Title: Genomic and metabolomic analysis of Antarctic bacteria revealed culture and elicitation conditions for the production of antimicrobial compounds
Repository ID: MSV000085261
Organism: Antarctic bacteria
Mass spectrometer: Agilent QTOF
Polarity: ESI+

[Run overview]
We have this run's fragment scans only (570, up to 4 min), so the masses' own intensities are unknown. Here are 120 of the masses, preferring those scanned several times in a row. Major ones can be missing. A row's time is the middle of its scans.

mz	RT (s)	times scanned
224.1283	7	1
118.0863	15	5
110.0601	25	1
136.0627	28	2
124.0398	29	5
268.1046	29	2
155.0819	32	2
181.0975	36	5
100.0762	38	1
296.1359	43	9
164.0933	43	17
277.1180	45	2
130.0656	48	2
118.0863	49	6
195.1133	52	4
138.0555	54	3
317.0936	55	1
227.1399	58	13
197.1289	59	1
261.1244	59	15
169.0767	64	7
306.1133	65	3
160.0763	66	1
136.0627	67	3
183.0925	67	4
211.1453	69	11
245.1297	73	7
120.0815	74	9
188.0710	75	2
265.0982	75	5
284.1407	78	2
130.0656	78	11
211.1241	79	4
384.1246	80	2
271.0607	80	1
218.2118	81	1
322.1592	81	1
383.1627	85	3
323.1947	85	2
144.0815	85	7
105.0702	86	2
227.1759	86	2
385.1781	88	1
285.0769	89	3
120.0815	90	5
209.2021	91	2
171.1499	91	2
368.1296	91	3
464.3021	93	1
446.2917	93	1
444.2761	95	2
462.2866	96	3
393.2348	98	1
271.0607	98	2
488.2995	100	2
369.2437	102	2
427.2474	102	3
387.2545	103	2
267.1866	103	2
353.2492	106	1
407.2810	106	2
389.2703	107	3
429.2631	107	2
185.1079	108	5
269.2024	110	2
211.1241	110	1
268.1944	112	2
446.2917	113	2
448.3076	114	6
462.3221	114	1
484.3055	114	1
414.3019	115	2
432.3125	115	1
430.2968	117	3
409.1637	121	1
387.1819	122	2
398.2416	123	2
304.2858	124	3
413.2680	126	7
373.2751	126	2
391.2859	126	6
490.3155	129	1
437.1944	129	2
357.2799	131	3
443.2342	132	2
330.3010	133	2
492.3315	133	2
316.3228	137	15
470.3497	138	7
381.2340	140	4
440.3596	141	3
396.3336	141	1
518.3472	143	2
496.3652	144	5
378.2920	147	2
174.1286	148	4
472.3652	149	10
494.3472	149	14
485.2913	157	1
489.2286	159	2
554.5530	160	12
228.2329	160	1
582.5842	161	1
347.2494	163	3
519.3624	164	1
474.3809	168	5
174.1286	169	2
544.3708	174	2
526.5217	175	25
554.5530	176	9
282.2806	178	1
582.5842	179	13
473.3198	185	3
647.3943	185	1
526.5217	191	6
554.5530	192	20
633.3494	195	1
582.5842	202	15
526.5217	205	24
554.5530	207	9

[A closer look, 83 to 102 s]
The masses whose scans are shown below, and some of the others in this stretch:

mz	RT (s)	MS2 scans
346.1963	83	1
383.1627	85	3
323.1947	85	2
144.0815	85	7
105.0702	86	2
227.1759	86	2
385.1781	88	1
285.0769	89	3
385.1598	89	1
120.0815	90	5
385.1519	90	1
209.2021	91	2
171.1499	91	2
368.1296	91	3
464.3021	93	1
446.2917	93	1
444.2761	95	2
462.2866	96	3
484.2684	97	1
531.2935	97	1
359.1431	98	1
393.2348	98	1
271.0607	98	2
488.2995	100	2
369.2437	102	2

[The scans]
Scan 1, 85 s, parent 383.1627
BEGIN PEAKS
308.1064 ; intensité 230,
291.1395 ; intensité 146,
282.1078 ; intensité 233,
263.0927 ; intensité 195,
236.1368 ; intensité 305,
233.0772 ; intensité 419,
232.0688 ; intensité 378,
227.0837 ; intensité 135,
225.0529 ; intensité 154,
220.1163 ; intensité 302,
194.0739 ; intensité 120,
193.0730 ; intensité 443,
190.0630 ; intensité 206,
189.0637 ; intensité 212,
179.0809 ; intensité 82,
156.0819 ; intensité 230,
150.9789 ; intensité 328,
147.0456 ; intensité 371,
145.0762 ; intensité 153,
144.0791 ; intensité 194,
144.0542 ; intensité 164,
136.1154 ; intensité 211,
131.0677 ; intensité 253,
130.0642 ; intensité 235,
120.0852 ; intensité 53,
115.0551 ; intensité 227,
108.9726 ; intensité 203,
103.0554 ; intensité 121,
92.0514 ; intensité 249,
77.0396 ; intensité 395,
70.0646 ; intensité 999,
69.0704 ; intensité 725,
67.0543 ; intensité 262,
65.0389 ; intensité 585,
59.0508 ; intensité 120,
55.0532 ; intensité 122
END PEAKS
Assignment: Fragments with one fitting formula: 70.0646 C4H8N+, 69.0704 C5H9+, 67.0543 C5H7+, 65.0389 C5H5+, 55.0532 C4H7+. Often a marker: 70.0646 (proline immonium); isomers are possible.

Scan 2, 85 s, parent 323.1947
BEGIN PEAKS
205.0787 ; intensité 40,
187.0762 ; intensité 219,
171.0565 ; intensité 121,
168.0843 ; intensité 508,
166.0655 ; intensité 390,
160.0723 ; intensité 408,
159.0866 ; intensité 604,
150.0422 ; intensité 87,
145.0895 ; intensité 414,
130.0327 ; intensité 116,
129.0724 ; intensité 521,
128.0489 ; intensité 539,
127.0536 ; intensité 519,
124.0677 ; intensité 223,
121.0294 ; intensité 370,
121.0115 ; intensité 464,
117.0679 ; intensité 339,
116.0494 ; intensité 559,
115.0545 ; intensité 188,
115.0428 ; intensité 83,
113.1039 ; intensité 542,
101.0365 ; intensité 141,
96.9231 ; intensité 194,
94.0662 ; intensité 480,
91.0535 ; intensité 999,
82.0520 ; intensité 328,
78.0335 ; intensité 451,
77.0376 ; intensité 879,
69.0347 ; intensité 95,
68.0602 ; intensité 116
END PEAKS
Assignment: Fragments with one fitting formula: 116.0494 C8H6N+, 115.0545 C9H7+, 94.0662 C6H8N+, 69.0347 C4H5O+.

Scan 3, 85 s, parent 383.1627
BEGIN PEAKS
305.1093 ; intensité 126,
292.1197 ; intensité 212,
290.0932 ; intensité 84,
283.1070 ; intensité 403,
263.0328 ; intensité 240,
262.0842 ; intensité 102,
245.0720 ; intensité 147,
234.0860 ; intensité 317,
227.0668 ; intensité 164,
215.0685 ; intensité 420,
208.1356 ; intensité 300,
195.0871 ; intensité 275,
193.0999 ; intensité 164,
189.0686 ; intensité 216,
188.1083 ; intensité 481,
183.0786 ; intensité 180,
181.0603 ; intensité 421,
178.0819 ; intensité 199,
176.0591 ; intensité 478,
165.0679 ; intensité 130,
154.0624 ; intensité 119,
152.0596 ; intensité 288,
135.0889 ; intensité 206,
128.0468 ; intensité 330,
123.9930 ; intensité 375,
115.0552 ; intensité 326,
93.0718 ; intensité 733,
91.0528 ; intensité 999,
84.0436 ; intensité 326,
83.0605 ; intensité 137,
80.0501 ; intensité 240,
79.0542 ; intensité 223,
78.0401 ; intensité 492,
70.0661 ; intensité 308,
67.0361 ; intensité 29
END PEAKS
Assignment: Fragments with one fitting formula: 83.0605 C4H7N2+, 80.0501 C5H6N+, 79.0542 C6H7+, 70.0661 C4H8N+. Often a marker: 70.0661 (proline immonium); isomers are possible.

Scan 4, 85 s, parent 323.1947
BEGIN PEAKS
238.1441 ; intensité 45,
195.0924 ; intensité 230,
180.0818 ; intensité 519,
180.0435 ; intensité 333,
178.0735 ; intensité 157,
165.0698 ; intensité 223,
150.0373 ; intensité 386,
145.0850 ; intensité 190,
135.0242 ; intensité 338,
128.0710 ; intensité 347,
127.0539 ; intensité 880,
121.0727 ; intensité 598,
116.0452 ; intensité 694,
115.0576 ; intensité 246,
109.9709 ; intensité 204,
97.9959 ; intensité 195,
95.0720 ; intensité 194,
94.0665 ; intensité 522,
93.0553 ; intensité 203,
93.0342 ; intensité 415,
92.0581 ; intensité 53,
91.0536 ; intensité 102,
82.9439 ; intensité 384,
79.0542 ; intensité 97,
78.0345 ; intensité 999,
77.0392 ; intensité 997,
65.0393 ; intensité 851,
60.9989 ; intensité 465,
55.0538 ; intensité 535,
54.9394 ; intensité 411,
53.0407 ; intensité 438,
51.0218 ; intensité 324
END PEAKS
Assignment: Fragments with one fitting formula: 94.0665 C6H8N+, 79.0542 C6H7+, 77.0392 C6H5+, 65.0393 C5H5+, 55.0538 C4H7+. Ranked ion formulas (unconfirmed): C17H27N2O4+, score 0.25.

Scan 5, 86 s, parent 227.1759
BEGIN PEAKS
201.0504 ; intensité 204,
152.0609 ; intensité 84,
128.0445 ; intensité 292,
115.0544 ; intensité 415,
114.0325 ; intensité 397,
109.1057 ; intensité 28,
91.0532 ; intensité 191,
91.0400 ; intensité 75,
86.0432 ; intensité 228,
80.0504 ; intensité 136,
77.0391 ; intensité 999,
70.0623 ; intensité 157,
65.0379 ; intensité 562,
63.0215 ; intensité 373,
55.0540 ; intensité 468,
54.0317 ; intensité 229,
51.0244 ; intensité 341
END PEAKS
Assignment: Best ion formula, uncertain: C12H23N2O2+. This scan alone may not settle the call.
Possible structures for C12H22N2O2 [M+H]+ (probability):
1-N,2-N-bis(prop-2-enoxy)cyclohexane-1,2-diamine, C=CCONC1CCCCC1NOCC=C 9%
CC(=NOCC(O)CNC(C)(C)C)C1C=C1 (in silico) 7%
none of these 84%
Annotated peaks:
115.0544 C9H7+
91.0532 C7H7+
80.0504 C5H6N+
77.0391 C6H5+
65.0379 C5H5+
63.0215 C5H3+
55.0540 C4H7+
51.0244 C4H3+

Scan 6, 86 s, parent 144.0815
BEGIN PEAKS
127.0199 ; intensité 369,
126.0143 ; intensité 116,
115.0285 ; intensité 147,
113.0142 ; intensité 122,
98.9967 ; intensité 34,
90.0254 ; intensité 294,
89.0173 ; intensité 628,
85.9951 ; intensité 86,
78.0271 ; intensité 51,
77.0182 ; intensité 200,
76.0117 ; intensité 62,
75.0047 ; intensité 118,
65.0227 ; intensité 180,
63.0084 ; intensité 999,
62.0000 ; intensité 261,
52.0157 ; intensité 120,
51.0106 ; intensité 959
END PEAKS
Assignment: The ion is C10H10N+. This scan alone may not settle the call. Much of the strong signal is not assigned to this ion.

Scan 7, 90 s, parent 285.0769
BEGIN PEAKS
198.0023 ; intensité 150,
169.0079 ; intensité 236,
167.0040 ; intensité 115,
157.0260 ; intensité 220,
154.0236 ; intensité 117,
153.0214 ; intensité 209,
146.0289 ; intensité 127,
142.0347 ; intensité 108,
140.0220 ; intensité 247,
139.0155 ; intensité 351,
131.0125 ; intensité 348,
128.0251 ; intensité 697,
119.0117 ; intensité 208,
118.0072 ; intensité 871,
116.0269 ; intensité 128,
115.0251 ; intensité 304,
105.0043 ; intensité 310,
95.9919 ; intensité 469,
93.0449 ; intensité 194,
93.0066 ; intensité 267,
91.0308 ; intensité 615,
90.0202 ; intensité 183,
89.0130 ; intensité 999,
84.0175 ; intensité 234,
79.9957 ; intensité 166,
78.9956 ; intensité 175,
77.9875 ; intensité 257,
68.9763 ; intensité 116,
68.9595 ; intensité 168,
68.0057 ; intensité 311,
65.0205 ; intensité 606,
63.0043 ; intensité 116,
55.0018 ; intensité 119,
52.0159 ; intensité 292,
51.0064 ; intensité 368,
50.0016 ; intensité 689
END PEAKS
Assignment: The ion is C16H13O5+. This scan alone may not settle the call. Much of the strong signal is not assigned to this ion.

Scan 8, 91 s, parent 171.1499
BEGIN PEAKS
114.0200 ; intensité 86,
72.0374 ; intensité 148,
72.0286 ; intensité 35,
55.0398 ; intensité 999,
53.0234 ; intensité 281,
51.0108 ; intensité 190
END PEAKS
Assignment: Best ion formula, uncertain: C9H19N2O+. This scan alone may not settle the call. Much of the strong signal is not assigned to this ion.

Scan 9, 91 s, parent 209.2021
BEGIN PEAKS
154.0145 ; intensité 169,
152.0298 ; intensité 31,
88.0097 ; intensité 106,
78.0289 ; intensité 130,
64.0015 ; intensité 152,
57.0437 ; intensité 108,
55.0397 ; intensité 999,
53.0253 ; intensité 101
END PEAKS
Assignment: Best ion formula, uncertain: C13H25N2+. This scan alone may not settle the call. Much of the strong signal is not assigned to this ion.

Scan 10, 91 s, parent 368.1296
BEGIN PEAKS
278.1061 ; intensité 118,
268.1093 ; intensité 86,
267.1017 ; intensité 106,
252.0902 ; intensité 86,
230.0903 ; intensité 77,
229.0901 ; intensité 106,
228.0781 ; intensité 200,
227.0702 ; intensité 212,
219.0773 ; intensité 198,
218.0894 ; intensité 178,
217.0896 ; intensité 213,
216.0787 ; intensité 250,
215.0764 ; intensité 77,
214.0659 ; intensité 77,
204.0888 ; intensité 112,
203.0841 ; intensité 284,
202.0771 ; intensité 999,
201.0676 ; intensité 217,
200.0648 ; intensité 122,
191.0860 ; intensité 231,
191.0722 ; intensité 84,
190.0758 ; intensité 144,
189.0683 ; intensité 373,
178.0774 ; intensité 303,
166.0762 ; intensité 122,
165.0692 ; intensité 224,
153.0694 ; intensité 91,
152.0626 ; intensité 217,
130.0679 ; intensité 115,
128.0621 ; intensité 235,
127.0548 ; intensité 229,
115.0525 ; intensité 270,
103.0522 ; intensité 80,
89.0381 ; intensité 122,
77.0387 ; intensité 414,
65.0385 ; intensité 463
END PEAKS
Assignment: Fragments with one fitting formula: 77.0387 C6H5+, 65.0385 C5H5+.

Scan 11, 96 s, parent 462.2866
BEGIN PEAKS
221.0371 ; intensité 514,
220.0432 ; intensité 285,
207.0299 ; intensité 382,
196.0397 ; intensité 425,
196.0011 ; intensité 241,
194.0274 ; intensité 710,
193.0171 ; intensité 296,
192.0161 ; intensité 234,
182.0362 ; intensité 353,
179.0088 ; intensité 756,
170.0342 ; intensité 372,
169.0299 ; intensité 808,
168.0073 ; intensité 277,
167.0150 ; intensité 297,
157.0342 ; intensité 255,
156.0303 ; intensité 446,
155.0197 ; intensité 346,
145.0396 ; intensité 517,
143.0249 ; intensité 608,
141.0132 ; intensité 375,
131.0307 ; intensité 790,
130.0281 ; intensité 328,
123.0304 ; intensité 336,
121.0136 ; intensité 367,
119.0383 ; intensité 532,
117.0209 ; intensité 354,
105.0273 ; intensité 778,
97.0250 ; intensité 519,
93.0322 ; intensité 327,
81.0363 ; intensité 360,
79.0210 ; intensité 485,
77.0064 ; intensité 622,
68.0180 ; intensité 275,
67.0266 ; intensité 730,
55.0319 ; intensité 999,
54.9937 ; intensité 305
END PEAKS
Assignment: Best ion formula, uncertain: C26H40NO6+. This scan alone may not settle the call. Much of the strong signal is not assigned to this ion.

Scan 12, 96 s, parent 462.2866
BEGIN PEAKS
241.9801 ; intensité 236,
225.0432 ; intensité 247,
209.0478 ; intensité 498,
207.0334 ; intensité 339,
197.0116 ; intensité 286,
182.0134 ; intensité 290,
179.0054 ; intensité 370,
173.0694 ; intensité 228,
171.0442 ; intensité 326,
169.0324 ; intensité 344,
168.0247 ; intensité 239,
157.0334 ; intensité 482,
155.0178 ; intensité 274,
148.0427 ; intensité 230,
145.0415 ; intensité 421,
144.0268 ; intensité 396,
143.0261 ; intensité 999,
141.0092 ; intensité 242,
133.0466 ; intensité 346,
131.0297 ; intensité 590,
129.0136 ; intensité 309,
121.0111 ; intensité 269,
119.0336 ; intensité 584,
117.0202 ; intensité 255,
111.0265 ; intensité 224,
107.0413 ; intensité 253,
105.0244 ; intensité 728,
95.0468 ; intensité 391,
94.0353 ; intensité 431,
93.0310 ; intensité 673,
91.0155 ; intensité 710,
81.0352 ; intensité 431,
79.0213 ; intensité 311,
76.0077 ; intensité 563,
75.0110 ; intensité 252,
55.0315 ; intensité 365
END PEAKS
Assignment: Best ion formula, uncertain: C26H40NO6+. This scan alone may not settle the call. Much of the strong signal is not assigned to this ion.

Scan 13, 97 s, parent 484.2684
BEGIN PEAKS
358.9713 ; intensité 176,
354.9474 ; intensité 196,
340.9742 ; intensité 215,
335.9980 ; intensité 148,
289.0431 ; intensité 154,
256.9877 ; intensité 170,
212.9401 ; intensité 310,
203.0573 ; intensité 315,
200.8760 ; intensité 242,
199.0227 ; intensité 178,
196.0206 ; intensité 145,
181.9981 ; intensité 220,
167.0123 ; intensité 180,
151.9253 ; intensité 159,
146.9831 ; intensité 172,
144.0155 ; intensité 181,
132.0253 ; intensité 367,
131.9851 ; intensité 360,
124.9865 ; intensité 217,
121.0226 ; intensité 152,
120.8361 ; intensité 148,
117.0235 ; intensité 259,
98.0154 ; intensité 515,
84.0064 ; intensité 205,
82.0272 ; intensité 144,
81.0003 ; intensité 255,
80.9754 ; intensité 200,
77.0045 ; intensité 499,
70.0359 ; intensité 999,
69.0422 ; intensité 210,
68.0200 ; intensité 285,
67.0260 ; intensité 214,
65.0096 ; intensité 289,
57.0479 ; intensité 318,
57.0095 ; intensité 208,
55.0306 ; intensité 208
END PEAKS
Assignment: Best ion formula, uncertain: C26H39NNaO6+. Another ion of the same compound would help confirm this. Much of the strong signal is not assigned to this ion.

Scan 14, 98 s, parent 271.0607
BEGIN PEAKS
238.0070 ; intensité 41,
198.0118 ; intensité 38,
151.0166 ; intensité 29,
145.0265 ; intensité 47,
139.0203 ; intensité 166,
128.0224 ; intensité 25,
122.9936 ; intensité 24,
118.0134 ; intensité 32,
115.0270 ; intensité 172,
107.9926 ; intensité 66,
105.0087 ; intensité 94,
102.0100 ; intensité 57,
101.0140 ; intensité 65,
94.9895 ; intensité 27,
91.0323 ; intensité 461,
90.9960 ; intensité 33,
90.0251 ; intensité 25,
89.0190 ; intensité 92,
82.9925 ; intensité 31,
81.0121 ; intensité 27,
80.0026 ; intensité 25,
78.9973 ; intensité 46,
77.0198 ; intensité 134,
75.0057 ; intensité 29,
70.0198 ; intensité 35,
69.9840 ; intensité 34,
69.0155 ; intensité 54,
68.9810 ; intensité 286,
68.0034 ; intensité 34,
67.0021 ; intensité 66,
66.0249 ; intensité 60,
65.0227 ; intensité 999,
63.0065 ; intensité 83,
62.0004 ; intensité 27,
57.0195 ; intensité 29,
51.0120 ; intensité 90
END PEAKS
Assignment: The ion is C15H11O5+. This scan alone may not settle the call. Much of the strong signal is not assigned to this ion.

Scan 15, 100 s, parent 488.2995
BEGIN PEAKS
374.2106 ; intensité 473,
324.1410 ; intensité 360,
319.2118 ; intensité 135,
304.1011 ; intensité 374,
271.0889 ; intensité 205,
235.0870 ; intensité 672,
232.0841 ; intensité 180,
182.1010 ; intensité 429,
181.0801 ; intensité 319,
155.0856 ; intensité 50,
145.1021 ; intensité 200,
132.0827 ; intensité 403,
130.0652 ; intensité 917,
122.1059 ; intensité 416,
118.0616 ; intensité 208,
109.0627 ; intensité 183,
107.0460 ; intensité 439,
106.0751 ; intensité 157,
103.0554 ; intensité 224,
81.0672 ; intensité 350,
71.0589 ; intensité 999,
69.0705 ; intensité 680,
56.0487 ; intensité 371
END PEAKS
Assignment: Fragments with one fitting formula: 155.0856 C12H11+, 130.0652 C9H8N+, 71.0589 C3H7N2+, 69.0705 C5H9+, 56.0487 C3H6N+. Often a marker: 130.0652 (indole methylene); isomers are possible.

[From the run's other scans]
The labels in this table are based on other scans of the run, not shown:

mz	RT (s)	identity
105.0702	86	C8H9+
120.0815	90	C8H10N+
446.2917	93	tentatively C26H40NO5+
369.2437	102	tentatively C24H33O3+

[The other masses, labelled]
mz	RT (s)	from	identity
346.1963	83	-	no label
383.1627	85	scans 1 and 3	no label
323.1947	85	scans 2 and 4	no label
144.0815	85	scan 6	probably C10H10N+ (the spectrum may be mixed)
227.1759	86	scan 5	tentatively C12H23N2O2+
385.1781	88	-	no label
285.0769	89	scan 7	probably C16H13O5+ (the spectrum may be mixed)
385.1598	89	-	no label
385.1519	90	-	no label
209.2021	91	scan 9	tentatively C13H25N2+ (the spectrum may be mixed)
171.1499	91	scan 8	tentatively C9H19N2O+ (the spectrum may be mixed)
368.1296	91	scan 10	no label
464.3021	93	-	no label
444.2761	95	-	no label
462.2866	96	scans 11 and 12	tentatively C26H40NO6+ (the spectrum may be mixed)
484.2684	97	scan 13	tentatively C26H39NNaO6+ (the spectrum may be mixed)
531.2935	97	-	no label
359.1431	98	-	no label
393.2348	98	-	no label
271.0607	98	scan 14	probably C15H11O5+ (the spectrum may be mixed)
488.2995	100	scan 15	no label